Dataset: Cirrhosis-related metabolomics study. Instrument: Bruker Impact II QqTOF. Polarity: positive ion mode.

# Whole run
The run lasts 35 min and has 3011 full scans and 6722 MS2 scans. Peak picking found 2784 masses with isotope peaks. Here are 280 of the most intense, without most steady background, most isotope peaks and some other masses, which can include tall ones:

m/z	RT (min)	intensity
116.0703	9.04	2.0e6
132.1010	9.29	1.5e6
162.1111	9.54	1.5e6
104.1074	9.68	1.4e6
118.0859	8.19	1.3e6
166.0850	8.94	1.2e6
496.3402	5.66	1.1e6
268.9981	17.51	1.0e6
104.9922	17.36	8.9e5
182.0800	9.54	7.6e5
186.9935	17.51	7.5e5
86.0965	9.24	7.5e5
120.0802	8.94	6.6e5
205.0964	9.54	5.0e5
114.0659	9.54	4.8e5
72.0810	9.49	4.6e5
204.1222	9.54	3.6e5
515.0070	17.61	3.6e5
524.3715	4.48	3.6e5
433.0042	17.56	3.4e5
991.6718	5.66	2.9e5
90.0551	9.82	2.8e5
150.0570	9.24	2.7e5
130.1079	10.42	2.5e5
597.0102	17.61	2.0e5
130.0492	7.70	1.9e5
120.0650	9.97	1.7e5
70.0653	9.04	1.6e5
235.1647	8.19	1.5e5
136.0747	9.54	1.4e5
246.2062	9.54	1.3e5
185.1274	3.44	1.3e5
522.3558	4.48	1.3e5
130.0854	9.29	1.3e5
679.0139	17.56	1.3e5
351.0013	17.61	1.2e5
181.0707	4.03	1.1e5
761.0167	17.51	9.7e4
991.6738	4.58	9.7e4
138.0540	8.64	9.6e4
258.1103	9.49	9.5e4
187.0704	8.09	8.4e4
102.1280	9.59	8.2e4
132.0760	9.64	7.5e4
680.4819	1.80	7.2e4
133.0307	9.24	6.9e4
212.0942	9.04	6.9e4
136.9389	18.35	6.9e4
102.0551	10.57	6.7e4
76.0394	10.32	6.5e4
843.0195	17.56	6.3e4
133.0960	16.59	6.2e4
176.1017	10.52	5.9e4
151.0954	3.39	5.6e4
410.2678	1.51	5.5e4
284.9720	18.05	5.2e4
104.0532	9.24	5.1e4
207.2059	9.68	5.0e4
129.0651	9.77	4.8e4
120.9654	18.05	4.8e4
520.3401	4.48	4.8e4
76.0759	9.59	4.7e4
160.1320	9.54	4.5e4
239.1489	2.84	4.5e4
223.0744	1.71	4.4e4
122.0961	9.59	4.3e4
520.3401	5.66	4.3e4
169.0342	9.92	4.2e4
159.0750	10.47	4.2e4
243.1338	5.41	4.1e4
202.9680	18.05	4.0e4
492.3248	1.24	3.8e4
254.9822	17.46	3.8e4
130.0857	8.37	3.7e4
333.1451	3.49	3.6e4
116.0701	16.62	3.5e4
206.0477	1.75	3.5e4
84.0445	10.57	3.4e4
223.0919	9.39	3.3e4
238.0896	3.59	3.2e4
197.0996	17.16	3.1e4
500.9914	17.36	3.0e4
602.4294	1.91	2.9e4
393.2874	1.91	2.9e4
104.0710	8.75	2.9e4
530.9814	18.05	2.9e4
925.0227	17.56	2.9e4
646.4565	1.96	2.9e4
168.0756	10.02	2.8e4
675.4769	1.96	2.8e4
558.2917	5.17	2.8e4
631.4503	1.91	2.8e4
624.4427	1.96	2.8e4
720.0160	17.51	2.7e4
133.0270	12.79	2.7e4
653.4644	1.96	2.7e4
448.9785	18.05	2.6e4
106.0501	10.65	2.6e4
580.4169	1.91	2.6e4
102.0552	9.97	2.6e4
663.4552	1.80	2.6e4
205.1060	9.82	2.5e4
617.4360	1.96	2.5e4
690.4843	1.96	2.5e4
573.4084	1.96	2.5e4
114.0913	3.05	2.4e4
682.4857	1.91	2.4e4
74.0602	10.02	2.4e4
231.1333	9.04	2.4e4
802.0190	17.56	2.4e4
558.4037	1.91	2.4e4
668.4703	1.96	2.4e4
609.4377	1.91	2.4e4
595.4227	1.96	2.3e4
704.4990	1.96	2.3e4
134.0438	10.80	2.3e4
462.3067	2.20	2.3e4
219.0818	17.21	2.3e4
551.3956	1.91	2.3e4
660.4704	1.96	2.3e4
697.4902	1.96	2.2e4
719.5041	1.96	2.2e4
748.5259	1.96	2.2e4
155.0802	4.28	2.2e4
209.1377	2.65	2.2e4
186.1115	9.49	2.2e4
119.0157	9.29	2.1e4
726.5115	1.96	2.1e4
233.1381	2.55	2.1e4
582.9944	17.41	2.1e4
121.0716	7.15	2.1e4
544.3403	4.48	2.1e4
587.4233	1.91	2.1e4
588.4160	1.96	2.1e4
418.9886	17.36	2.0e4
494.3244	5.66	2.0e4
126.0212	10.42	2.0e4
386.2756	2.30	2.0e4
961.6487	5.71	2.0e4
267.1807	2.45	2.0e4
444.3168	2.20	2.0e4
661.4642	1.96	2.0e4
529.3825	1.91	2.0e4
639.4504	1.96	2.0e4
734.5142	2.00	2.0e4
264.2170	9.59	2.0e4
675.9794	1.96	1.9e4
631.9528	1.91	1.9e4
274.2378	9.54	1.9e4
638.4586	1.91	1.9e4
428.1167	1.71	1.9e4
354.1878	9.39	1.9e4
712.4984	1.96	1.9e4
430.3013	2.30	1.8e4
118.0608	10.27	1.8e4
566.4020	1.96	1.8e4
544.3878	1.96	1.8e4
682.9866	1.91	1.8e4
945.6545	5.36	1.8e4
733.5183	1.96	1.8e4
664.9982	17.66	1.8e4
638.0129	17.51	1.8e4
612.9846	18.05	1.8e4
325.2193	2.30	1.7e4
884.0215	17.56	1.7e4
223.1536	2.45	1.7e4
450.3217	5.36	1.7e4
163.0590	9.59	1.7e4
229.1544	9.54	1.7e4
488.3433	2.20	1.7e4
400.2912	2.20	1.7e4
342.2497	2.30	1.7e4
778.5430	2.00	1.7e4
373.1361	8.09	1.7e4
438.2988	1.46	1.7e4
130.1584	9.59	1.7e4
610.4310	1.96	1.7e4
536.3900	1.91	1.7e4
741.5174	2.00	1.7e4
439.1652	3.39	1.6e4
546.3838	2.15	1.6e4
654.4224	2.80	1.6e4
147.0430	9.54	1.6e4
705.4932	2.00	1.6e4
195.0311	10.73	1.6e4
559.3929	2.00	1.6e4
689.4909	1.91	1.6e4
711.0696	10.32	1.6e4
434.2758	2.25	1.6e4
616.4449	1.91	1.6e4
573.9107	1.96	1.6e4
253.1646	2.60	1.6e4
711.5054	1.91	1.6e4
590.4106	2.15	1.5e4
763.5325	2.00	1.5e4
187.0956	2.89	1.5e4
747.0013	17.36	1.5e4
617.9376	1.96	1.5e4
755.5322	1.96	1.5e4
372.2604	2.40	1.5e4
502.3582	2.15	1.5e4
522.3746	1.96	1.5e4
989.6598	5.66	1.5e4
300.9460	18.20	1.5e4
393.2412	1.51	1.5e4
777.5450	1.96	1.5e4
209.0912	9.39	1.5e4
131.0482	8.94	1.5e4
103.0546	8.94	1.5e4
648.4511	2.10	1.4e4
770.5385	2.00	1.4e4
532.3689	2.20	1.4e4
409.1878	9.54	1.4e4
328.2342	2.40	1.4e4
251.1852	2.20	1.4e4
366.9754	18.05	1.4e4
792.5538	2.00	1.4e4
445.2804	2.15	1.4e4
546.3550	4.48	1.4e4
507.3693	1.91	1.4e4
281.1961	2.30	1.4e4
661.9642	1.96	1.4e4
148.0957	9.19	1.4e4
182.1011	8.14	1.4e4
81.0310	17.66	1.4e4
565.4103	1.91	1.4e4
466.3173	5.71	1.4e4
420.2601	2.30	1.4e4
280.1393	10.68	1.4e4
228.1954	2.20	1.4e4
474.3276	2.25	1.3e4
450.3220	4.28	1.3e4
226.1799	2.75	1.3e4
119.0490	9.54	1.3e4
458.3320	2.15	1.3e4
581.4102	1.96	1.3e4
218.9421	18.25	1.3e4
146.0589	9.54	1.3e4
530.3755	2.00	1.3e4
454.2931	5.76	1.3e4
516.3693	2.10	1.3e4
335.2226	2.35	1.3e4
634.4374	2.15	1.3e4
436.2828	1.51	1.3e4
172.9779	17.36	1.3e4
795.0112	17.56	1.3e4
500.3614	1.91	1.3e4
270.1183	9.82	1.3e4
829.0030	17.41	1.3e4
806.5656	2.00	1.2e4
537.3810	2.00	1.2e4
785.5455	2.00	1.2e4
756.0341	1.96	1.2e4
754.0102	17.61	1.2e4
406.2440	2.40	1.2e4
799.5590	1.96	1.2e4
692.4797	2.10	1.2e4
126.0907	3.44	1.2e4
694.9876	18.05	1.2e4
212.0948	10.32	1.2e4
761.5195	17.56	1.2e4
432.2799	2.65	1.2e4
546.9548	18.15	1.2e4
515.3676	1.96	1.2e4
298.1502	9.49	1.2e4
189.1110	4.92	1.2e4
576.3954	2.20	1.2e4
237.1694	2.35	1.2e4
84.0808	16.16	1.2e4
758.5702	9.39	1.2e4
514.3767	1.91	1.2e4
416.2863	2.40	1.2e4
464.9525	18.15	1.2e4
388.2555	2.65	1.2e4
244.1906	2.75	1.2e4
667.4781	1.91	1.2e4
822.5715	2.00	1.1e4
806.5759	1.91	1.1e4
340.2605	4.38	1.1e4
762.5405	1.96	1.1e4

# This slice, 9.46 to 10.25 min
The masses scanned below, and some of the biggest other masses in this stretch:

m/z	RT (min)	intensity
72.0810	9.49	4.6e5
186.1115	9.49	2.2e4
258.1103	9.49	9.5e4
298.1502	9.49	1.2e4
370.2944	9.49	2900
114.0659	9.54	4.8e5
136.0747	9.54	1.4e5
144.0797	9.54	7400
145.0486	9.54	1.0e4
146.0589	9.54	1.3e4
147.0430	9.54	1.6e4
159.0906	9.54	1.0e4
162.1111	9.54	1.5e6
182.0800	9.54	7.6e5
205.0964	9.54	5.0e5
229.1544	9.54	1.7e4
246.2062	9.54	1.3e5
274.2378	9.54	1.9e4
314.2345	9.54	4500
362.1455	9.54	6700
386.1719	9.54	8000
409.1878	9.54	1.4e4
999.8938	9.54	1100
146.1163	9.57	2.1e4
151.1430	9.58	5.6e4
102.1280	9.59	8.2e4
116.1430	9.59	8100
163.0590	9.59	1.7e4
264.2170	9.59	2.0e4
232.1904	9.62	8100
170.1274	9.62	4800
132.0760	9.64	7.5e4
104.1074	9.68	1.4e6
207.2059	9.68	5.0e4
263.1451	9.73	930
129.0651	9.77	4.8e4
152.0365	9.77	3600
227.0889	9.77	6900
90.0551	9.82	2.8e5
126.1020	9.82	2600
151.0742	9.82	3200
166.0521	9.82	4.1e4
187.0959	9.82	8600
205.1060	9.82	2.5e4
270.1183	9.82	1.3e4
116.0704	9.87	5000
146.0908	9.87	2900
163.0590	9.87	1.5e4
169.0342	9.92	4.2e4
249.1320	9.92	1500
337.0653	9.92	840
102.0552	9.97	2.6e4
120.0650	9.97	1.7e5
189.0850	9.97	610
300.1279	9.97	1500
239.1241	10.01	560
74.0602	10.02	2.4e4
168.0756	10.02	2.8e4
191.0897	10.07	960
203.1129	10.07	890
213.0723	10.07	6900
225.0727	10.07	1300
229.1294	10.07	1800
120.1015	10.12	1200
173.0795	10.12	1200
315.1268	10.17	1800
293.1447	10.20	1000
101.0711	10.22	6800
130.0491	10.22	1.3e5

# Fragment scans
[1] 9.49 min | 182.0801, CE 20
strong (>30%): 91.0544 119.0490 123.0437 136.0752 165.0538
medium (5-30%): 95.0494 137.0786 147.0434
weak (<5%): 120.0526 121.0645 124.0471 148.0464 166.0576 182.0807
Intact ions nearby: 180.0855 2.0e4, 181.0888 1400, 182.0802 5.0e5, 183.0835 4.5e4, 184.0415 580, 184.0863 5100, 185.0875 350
[M+H]+ of C9H11NO3, probably Tyrosine, NC(Cc1ccc(O)cc1)C(=O)O. (p = 0.90). Likely class: Carboxylic acids and derivatives.
Assigned peaks: 91.0544 C7H7+ benzyl/tropylium; 95.0494 C6H7O+ (piece *c1ccc(O)cc1); 119.0490 C8H7O+; 123.0437 C7H7O2+; 136.0752 C8H10NO+ tyrosine immonium; 147.0434 C9H7O2+; 165.0538 C9H9O3+; 182.0807 C9H12NO3+ precursor
Structure candidates for C9H11NO3 [M+H]+, most likely first: Tyrosine, NC(Cc1ccc(O)cc1)C(=O)O (0.90); other (0.10)

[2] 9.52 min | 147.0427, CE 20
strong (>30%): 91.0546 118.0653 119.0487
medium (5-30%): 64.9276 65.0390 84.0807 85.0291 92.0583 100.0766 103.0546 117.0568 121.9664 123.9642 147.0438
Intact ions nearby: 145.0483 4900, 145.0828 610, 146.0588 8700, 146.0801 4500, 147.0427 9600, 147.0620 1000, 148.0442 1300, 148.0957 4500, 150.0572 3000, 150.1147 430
Comes out with scan 1, whose fragments include this mass, so it may be a piece broken off in the ion source. Without that clue: The ion is C9H7O2+. Possibly formed in the source.

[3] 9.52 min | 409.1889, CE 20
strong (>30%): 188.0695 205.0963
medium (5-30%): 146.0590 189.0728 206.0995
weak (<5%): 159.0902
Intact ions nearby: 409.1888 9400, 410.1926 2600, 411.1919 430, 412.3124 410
The ion is C22H25N4O4+. (p = 0.99).
Assigned peaks: 146.0590 C9H8NO+; 188.0695 C11H10NO2+; 205.0963 C11H13N2O2+

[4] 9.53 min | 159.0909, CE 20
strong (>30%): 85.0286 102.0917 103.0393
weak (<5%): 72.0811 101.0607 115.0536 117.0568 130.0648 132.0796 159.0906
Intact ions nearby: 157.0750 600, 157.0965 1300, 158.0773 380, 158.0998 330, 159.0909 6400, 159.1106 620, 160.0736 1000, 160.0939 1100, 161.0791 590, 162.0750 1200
Tentative composition C10H11N2+. The call may need more than this one scan. Much of the strong signal is not assigned to this ion.

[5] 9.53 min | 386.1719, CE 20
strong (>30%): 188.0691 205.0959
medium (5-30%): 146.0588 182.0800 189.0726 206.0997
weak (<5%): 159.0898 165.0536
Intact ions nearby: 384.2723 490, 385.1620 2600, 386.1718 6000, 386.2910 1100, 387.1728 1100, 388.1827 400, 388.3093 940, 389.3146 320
[M+NH4]+ of C20H20N2O5, probably O=C(O)C(Cc1ccc(O)cc1)NC(Cc1c[nH]c2ccccc12)C(=O)O. (p = 0.76).
Assigned peaks: 146.0588 C9H8NO+; 182.0800 C9H12NO3+ (piece *NC(Cc1ccc(O)cc1)C(=O)O); 188.0691 C11H10NO2+ (piece *C(Cc1c[nH]c2ccccc12)C(=O)O); 205.0959 C11H13N2O2+ (piece *NC(Cc1c[nH]c2ccccc12)C(=O)O)
Structure candidates for C20H20N2O5 [M+NH4]+, most likely first: O=C(O)C(Cc1ccc(O)cc1)NC(Cc1c[nH]c2ccccc12)C(=O)O (0.76); other (0.24)

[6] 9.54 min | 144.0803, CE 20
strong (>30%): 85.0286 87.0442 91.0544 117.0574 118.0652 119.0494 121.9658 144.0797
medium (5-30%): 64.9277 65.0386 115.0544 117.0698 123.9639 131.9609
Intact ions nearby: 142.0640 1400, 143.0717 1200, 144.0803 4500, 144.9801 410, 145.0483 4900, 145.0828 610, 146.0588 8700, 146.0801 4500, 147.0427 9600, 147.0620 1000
Tentative composition C10H10N+. Possibly formed in the source.

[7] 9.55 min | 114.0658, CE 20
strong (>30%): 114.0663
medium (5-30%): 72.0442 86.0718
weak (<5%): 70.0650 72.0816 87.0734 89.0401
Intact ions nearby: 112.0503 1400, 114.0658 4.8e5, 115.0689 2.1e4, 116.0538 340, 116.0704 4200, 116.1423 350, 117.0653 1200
Tentatively Creatinine, CN1CC(=O)NC1=N (C4H7N3O, [M+H]+). (p = 0.58).
Assigned peaks: 72.0442 C3H6NO+; 86.0718 C3H8N3+; 114.0663 C4H8N3O+ precursor
Structure candidates for C4H7N3O [M+H]+, most likely first: Creatinine, CN1CC(=O)NC1=N (0.58); other (0.42)

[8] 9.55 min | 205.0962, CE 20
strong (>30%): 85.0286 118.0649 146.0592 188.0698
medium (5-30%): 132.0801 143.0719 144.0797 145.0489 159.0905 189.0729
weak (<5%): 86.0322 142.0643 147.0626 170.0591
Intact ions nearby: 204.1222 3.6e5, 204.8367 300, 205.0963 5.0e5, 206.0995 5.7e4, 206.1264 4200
[M+H]+ of C11H12N2O2, probably Tryptophan, NC(Cc1c[nH]c2ccccc12)C(=O)O. (p = 0.82). Likely class: Indoles and derivatives.
Assigned peaks: 85.0286 C4H5O2+; 118.0649 C8H8N+ (piece *c1c[nH]c2ccccc12); 132.0801 C9H10N+ (piece *Cc1c[nH]c2ccccc12); 142.0643 C10H8N+; 144.0797 C10H10N+; 146.0592 C9H8NO+; 159.0905 C10H11N2+ tryptophan immonium; 170.0591 C11H8NO+; 188.0698 C11H10NO2+
Structure candidates for C11H12N2O2 [M+H]+, most likely first: Tryptophan, NC(Cc1c[nH]c2ccccc12)C(=O)O (0.82); other (0.18)

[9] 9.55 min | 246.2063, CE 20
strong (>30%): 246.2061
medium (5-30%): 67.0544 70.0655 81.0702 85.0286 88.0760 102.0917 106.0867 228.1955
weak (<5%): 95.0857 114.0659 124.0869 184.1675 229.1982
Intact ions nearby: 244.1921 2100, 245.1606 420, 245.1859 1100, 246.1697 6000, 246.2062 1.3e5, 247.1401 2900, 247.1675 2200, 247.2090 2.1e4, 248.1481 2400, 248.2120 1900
Ion C13H28NO3+, likely [M+H]+ of C13H27NO3; structure open. (p = 0.82).
Assigned peaks: 67.0544 C5H7+; 70.0655 C4H8N+; 81.0702 C6H9+; 85.0286 C4H5O2+; 88.0760 C4H10NO+; 95.0857 C7H11+; 102.0917 C5H12NO+; 106.0867 C4H12NO2+; 184.1675 C11H22NO+; 228.1955 C13H26NO2+; 246.2061 C13H28NO3+ precursor

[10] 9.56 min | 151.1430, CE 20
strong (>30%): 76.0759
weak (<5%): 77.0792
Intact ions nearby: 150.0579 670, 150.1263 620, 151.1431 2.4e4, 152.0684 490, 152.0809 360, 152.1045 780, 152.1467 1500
The ion is C6H19N2O2+. (p = 1.00).
Assigned peaks: 76.0759 C3H10NO+

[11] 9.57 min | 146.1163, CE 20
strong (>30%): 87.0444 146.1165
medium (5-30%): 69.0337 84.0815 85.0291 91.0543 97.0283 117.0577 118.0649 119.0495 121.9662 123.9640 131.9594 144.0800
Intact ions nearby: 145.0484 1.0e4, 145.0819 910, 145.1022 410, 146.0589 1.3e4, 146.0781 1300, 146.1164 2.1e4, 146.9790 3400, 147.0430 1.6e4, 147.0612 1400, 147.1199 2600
Tentatively Acetylcholine, CC(=O)OCC[N+](C)(C)C (C7H16NO2, [M]+). (p = 0.66).
Assigned peaks: 69.0337 C4H5O+; 84.0815 C5H10N+; 87.0444 C4H7O2+; 146.1165 C7H16NO2+ precursor
Structure candidates for C7H16NO2 [M]+, most likely first: Acetylcholine, CC(=O)OCC[N+](C)(C)C (0.66); Deoxycarnitine, C[N+](C)(C)CCCC(=O)O (0.08); 2-formyloxypropyl(trimethyl)azanium, CC(C[N+](C)(C)C)OC=O (0.05); 3-formyloxypropyl(trimethyl)azanium, C[N+](C)(C)CCCOC=O (0.03); other (0.18)

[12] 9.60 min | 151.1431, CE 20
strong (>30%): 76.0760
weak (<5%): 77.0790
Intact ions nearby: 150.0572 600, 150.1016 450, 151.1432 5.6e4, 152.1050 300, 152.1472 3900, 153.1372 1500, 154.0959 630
The ion is C6H19N2O2+. (p = 0.98).
Assigned peaks: 76.0760 C3H10NO+

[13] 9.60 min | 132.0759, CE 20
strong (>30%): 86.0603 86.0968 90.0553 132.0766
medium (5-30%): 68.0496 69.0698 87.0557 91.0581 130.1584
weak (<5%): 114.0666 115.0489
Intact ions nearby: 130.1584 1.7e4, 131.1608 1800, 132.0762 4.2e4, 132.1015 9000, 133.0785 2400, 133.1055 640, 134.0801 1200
[M+H]+ of C4H9N3O2, probably Creatine, CN(CC(=O)O)C(=N)N.

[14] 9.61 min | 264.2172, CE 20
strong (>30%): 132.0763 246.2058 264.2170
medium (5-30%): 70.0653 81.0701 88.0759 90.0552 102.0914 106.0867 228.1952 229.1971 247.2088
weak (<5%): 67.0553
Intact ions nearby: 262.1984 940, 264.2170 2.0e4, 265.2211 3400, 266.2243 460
Tentative composition C13H30NO4+. (p = 0.59).
Assigned peaks: 70.0653 C4H8N+; 81.0701 C6H9+; 88.0759 C4H10NO+; 90.0552 C3H8NO2+; 102.0914 C5H12NO+; 106.0867 C4H12NO2+; 228.1952 C13H26NO2+; 246.2058 C13H28NO3+; 264.2170 C13H30NO4+ precursor

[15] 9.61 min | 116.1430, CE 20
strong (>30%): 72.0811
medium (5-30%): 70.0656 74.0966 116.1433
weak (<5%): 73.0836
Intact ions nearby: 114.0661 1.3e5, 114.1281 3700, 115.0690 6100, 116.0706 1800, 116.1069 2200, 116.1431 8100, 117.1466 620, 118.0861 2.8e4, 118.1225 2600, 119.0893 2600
The ion is C7H18N+. (p = 0.99). Likely class: Organonitrogen compounds.
Assigned peaks: 72.0811 C4H10N+; 74.0966 C4H12N+; 116.1433 C7H18N+ precursor

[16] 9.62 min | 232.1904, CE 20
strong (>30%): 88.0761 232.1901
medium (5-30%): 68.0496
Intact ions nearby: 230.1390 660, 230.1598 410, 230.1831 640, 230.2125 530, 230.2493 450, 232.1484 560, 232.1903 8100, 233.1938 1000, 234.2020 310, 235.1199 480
Tentative composition C12H26NO3+. A better scan would help confirm this. (p = 0.82).
Assigned peaks: 68.0496 C4H6N+; 88.0761 C4H10NO+; 232.1901 C12H26NO3+ precursor

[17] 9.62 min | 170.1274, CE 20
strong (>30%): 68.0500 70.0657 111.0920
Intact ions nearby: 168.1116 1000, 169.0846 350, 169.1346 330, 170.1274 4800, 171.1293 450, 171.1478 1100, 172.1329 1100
Ion C8H16N3O+, likely [M+H]+ of C8H15N3O; structure open. (p = 0.84).
Assigned peaks: 68.0500 C4H6N+; 70.0657 C4H8N+; 111.0920 C6H11N2+

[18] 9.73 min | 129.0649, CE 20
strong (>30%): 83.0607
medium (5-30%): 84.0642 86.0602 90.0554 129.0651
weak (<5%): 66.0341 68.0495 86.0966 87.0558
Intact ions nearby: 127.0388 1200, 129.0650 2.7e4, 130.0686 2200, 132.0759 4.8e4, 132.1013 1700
Ion C5H9N2O2+, likely [M+H]+ of C5H8N2O2; structure open. (p = 0.84).
Assigned peaks: 68.0495 C4H6N+; 83.0607 C4H7N2+; 86.0602 C4H8NO+; 90.0554 C3H8NO2+; 129.0651 C5H9N2O2+ precursor
Structure candidates for C5H8N2O2 [M+H]+, most likely first: 2-Amino-4-cyanobutanoic acid, N#CCCC(N)C(=O)O (0.07); 3-methyl-4,5-dihydro-1H-pyrazole-5-carboxylic acid, CC1=NNC(C(=O)O)C1 (0.04); 1,4,5,6-tetrahydropyridazine-6-carboxylic acid, O=C(O)C1CCC=NN1 (0.04); other (0.85)

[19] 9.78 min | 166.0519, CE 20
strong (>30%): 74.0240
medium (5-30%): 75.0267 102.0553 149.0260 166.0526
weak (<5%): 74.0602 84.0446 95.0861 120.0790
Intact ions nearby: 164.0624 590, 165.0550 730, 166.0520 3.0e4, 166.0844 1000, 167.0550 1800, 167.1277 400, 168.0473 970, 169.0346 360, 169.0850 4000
[M+H]+ of C5H11NO3S, probably Methionine sulfoxide, C[S+]([O-])CCC(N)C(=O)O. (p = 0.85). Likely class: Carboxylic acids and derivatives.
Assigned peaks: 74.0240 C2H4NO2+; 102.0553 C4H8NO2+ (piece *CCC(N)C(=O)O); 149.0260 C5H9O3S+; 166.0526 C5H12NO3S+ precursor
Structure candidates for C5H11NO3S [M+H]+, most likely first: Methionine sulfoxide, C[S+]([O-])CCC(N)C(=O)O (0.85); other (0.15)

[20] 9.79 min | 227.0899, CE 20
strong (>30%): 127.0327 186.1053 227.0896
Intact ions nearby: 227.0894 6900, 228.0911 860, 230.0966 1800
The ion is C9H16NaO5+. Another ion of the same compound would help confirm this. Much of the strong signal is not assigned to this ion.

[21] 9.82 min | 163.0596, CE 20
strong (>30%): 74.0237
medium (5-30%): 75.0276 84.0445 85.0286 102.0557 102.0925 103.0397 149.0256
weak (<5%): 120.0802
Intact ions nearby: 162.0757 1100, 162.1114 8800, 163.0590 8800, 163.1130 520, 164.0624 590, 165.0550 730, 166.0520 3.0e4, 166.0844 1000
The ion is C6H11O5+. Another ion of the same compound would help confirm this. Much of the strong signal is not assigned to this ion.

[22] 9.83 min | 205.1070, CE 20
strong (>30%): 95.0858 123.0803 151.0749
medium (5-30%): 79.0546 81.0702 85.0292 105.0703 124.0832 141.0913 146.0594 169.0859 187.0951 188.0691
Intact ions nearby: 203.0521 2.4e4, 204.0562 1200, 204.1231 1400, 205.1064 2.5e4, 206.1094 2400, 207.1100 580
Ion C9H17O5+, likely [M+H]+ of C9H16O5; structure open. A better scan would help confirm this. (p = 0.92).
Assigned peaks: 79.0546 C6H7+; 81.0702 C6H9+; 85.0292 C4H5O2+; 95.0858 C7H11+; 105.0703 C8H9+; 123.0803 C8H11O+; 141.0913 C8H13O2+; 151.0749 C9H11O2+; 169.0859 C9H13O3+; 187.0951 C9H15O4+
Structure candidates for C9H16O5 [M+H]+, most likely first: 4-hydroxynonanedioic acid, O=C(O)CCCCC(O)CCC(=O)O (0.13); 3-hydroxynonanedioic acid, O=C(O)CCCCCC(O)CC(=O)O (in silico) (0.07); 2-hydroxynonanedioic acid, O=C(O)CCCCCCC(O)C(=O)O (0.06); other (0.74)

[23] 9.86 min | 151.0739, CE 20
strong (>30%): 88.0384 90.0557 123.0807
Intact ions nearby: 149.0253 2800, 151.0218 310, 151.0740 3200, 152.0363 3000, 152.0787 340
Comes out with scan 22, which has this ion among its fragments, so it may be a piece broken off in the ion source. From this scan alone: The ion is C9H11O2+. Possibly formed in the source. Much of the strong signal is not assigned to this ion.

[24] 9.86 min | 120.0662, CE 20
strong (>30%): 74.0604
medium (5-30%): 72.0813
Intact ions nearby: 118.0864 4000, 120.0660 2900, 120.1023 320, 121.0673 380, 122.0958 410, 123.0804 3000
Ion C4H10NO3+, likely [M+H]+ of C4H9NO3; structure open. (p = 0.77).
Assigned peaks: 74.0604 C3H8NO+
Structure candidates for C4H9NO3 [M+H]+, most likely first: 2-hydroxy-3-methoxypropanamide, COCC(O)C(N)=O (0.09); threonine, CC(O)C(N)C(=O)O (0.05); methyl 2-amino-2-hydroxypropanoate, COC(=O)C(C)(N)O (0.04); other (0.82)

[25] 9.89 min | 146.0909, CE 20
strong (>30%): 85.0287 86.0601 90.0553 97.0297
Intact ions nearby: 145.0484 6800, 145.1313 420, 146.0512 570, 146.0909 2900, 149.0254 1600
Tentative composition C5H12N3O2+. (p = 0.55).
Assigned peaks: 85.0287 C4H5O2+; 86.0601 C4H8NO+; 90.0553 C3H8NO2+
Structure candidates for C5H11N3O2 [M+H]+, most likely first: 4-guanidinobutanoic acid, NC(N)=NCCCC(=O)O (0.11); other (0.89)

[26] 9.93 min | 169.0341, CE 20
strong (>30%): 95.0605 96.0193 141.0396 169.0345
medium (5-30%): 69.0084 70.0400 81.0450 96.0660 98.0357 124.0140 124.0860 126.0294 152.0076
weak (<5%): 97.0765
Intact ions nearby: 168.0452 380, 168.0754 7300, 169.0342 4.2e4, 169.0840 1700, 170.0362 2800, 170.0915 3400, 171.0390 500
The ion is C5H5N4O3+. (p = 1.00). Likely class: Imidazopyrimidines.
Assigned peaks: 69.0084 C2HN2O+; 81.0450 C4H5N2+; 96.0193 C3H2N3O+; 98.0357 C3H4N3O+; 124.0140 C4H2N3O2+; 126.0294 C4H4N3O2+; 141.0396 C4H5N4O2+; 169.0345 C5H5N4O3+ precursor

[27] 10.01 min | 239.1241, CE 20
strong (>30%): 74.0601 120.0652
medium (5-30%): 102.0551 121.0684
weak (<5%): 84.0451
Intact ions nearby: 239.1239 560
The ion is C8H19N2O6+. (p = 0.99). Likely class: Carboxylic acids and derivatives.
Assigned peaks: 74.0601 C3H8NO+; 102.0551 C4H8NO2+; 120.0652 C4H10NO3+

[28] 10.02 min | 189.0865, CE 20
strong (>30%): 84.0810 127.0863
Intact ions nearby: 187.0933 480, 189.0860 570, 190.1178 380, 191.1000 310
Tentative composition C7H13N2O4+. Another ion of the same compound would help confirm this. (p = 0.84).
Assigned peaks: 84.0810 C5H10N+; 127.0863 C6H11N2O+

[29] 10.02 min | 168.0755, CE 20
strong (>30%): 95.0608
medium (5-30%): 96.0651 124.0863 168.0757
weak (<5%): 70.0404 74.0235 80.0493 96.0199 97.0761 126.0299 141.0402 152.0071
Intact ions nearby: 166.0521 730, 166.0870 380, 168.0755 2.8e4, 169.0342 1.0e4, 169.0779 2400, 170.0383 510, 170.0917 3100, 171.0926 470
[M+H]+ of C7H9N3O2, probably Spinacine, O=C(O)C1Cc2[nH]cnc2CN1. (p = 0.85). Likely class: Carboxylic acids and derivatives.
Assigned peaks: 95.0608 C5H7N2+; 124.0863 C6H10N3+; 168.0757 C7H10N3O2+ precursor
Structure candidates for C7H9N3O2 [M+H]+, most likely first: Spinacine, O=C(O)C1Cc2[nH]cnc2CN1 (0.85); other (0.15)

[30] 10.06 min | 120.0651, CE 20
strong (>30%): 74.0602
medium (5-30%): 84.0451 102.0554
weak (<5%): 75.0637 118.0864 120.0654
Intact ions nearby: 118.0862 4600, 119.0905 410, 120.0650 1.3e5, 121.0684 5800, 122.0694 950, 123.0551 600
The ion is C4H10NO3+. (p = 1.00). Likely class: Carboxylic acids and derivatives. Possibly formed in the source.
Assigned peaks: 74.0602 C3H8NO+; 84.0451 C4H6NO+; 102.0554 C4H8NO2+; 120.0654 C4H10NO3+ precursor

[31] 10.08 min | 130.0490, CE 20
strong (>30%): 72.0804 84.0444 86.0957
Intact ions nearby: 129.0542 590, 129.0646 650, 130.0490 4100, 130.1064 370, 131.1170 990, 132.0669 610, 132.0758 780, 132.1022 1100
The ion is C5H8NO3+. A better scan would help confirm this. Much of the strong signal is not assigned to this ion.

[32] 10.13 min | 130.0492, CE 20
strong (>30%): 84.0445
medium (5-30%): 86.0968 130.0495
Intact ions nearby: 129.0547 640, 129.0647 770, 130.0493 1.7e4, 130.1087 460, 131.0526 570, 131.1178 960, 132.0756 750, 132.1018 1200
Ion C5H8NO3+, likely [M+H]+ of C5H7NO3; structure open. (p = 0.85). Likely class: Carboxylic acids and derivatives.
Assigned peaks: 84.0445 C4H6NO+; 130.0495 C5H8NO3+ precursor
Structure candidates for C5H7NO3 [M+H]+, most likely first: Pyroglutamic acid, O=C1CCC(C(=O)O)N1 (0.22); 4-hydroxy-2,3-dihydro-1H-pyrrole-2-carboxylic acid, O=C(O)C1CC(O)=CN1 (0.07); 3,4-dihydro-2H-1,4-oxazine-3-carboxylic acid, O=C(O)C1COC=CN1 (0.05); other (0.66)

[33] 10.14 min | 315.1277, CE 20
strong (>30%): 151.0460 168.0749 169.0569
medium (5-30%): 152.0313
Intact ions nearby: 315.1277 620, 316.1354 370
The ion is C10H20N4NaO6+. (p = 0.96)

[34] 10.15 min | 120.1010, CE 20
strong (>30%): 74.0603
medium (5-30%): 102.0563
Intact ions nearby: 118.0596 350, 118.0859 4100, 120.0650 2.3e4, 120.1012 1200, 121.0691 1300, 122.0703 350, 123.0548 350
Tentative composition C5H14NO2+. Possibly formed in the source. (p = 0.62) The spectrum may be mixed.
Assigned peaks: 74.0603 C3H8NO+

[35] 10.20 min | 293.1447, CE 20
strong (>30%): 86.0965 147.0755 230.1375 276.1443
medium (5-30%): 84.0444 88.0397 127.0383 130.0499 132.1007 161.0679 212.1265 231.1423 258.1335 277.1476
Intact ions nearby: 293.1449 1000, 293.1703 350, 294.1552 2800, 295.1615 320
The ion is C10H21N4O6+. A better scan would help confirm this. (p = 0.98).
Assigned peaks: 84.0444 C4H6NO+; 86.0965 C5H12N+; 88.0397 C3H6NO2+; 127.0383 C6H7O3+; 130.0499 C5H8NO3+; 147.0755 C5H11N2O3+; 161.0679 C4H9N4O3+

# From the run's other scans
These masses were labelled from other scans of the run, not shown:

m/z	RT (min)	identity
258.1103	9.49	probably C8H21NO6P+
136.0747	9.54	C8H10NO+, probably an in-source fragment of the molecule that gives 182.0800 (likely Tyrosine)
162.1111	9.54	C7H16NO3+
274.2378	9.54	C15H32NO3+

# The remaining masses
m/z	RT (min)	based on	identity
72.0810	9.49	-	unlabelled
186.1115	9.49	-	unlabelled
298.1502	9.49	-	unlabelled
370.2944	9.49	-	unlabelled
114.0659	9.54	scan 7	tentatively Creatinine, C4H7N3O [M+H]+
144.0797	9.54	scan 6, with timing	C10H10N+, probably an in-source fragment of the molecule that gives 205.0964 (likely Tryptophan)
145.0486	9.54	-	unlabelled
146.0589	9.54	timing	probably an in-source fragment of the molecule that gives 205.0964 (likely Tryptophan)
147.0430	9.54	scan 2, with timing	C9H7O2+, probably an in-source fragment of the molecule that gives 182.0800 (likely Tyrosine)
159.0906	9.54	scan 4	tentatively C10H11N2+ (the spectrum may be mixed)
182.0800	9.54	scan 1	likely Tyrosine, C9H11NO3 [M+H]+
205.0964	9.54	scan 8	likely Tryptophan, C11H12N2O2 [M+H]+
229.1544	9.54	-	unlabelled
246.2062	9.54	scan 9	probably C13H27NO3 [M+H]+
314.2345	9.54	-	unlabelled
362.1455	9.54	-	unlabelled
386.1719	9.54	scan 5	likely O=C(O)C(Cc1ccc(O)cc1)NC(Cc1c[nH]c2ccccc12)C(=O)O, C20H20N2O5 [M+NH4]+
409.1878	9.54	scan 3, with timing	probably [2M+H]+ of the molecule that gives 205.0964 (likely Tryptophan)
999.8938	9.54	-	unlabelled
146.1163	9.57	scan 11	tentatively Acetylcholine, C7H16NO2 [M]+
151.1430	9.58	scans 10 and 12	C6H19N2O2+
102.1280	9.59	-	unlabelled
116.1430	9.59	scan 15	C7H18N+
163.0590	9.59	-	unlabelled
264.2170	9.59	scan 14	tentatively C13H30NO4+
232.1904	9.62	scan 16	tentatively C12H26NO3+
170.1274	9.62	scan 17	probably C8H15N3O [M+H]+
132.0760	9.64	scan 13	likely Creatine, C4H9N3O2 [M+H]+
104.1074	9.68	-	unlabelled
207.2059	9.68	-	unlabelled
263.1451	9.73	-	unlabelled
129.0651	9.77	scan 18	probably C5H8N2O2 [M+H]+
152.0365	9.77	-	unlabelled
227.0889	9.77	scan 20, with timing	probably [M+Na]+ of the molecule that gives 205.1060 (C9H16O5)
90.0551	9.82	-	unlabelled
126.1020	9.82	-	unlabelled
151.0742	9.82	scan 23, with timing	C9H11O2+, probably an in-source fragment of the molecule that gives 205.1060 (C9H16O5)
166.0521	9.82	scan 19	likely Methionine sulfoxide, C5H11NO3S [M+H]+
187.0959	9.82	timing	probably [M+H-H2O]+ of the molecule that gives 205.1060 (C9H16O5)
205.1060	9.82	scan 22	probably C9H16O5 [M+H]+
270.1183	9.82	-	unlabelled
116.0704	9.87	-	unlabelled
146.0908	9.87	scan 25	tentatively C5H12N3O2+
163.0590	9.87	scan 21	probably C6H11O5+ (the spectrum may be mixed)
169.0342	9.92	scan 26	C5H5N4O3+
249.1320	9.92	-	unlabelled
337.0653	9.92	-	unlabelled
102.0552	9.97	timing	probably [M+H-H2O]+ of the molecule that gives 120.0650 (C4H9NO3)
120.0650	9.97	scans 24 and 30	probably C4H9NO3 [M+H]+
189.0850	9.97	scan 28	tentatively C7H13N2O4+
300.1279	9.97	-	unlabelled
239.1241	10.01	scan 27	C8H19N2O6+
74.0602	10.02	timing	probably an in-source fragment of the molecule that gives 120.0650 (C4H9NO3)
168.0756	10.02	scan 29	likely Spinacine, C7H9N3O2 [M+H]+
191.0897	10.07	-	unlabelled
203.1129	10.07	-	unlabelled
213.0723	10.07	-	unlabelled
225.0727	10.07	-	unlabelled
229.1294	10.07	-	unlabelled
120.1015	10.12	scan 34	tentatively C5H14NO2+ (the spectrum may be mixed)
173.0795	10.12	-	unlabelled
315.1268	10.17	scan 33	C10H20N4NaO6+
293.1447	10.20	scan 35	probably C10H21N4O6+
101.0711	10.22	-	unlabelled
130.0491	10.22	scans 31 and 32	probably C5H7NO3 [M+H]+

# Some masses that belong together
- At 9.54 min, 3 masses probably come from one molecule, likely Tyrosine (C9H11NO3): 182.0800 [M+H]+, 136.0747 fragment and 147.0430 fragment.
- At 9.54 min, 4 masses probably come from one molecule, likely Tryptophan (C11H12N2O2): 205.0964 [M+H]+, 409.1878 [2M+H]+, 144.0797 fragment and 146.0589 fragment.
- At 9.82 min, 4 masses probably come from one molecule, C9H16O5: 205.1060 [M+H]+, 227.0889 [M+Na]+, 187.0959 [M+H-H2O]+ and 151.0742 fragment.
- At 9.97 min, 3 masses probably come from one molecule, C4H9NO3: 120.0650 [M+H]+, 102.0552 [M+H-H2O]+ and 74.0602 fragment.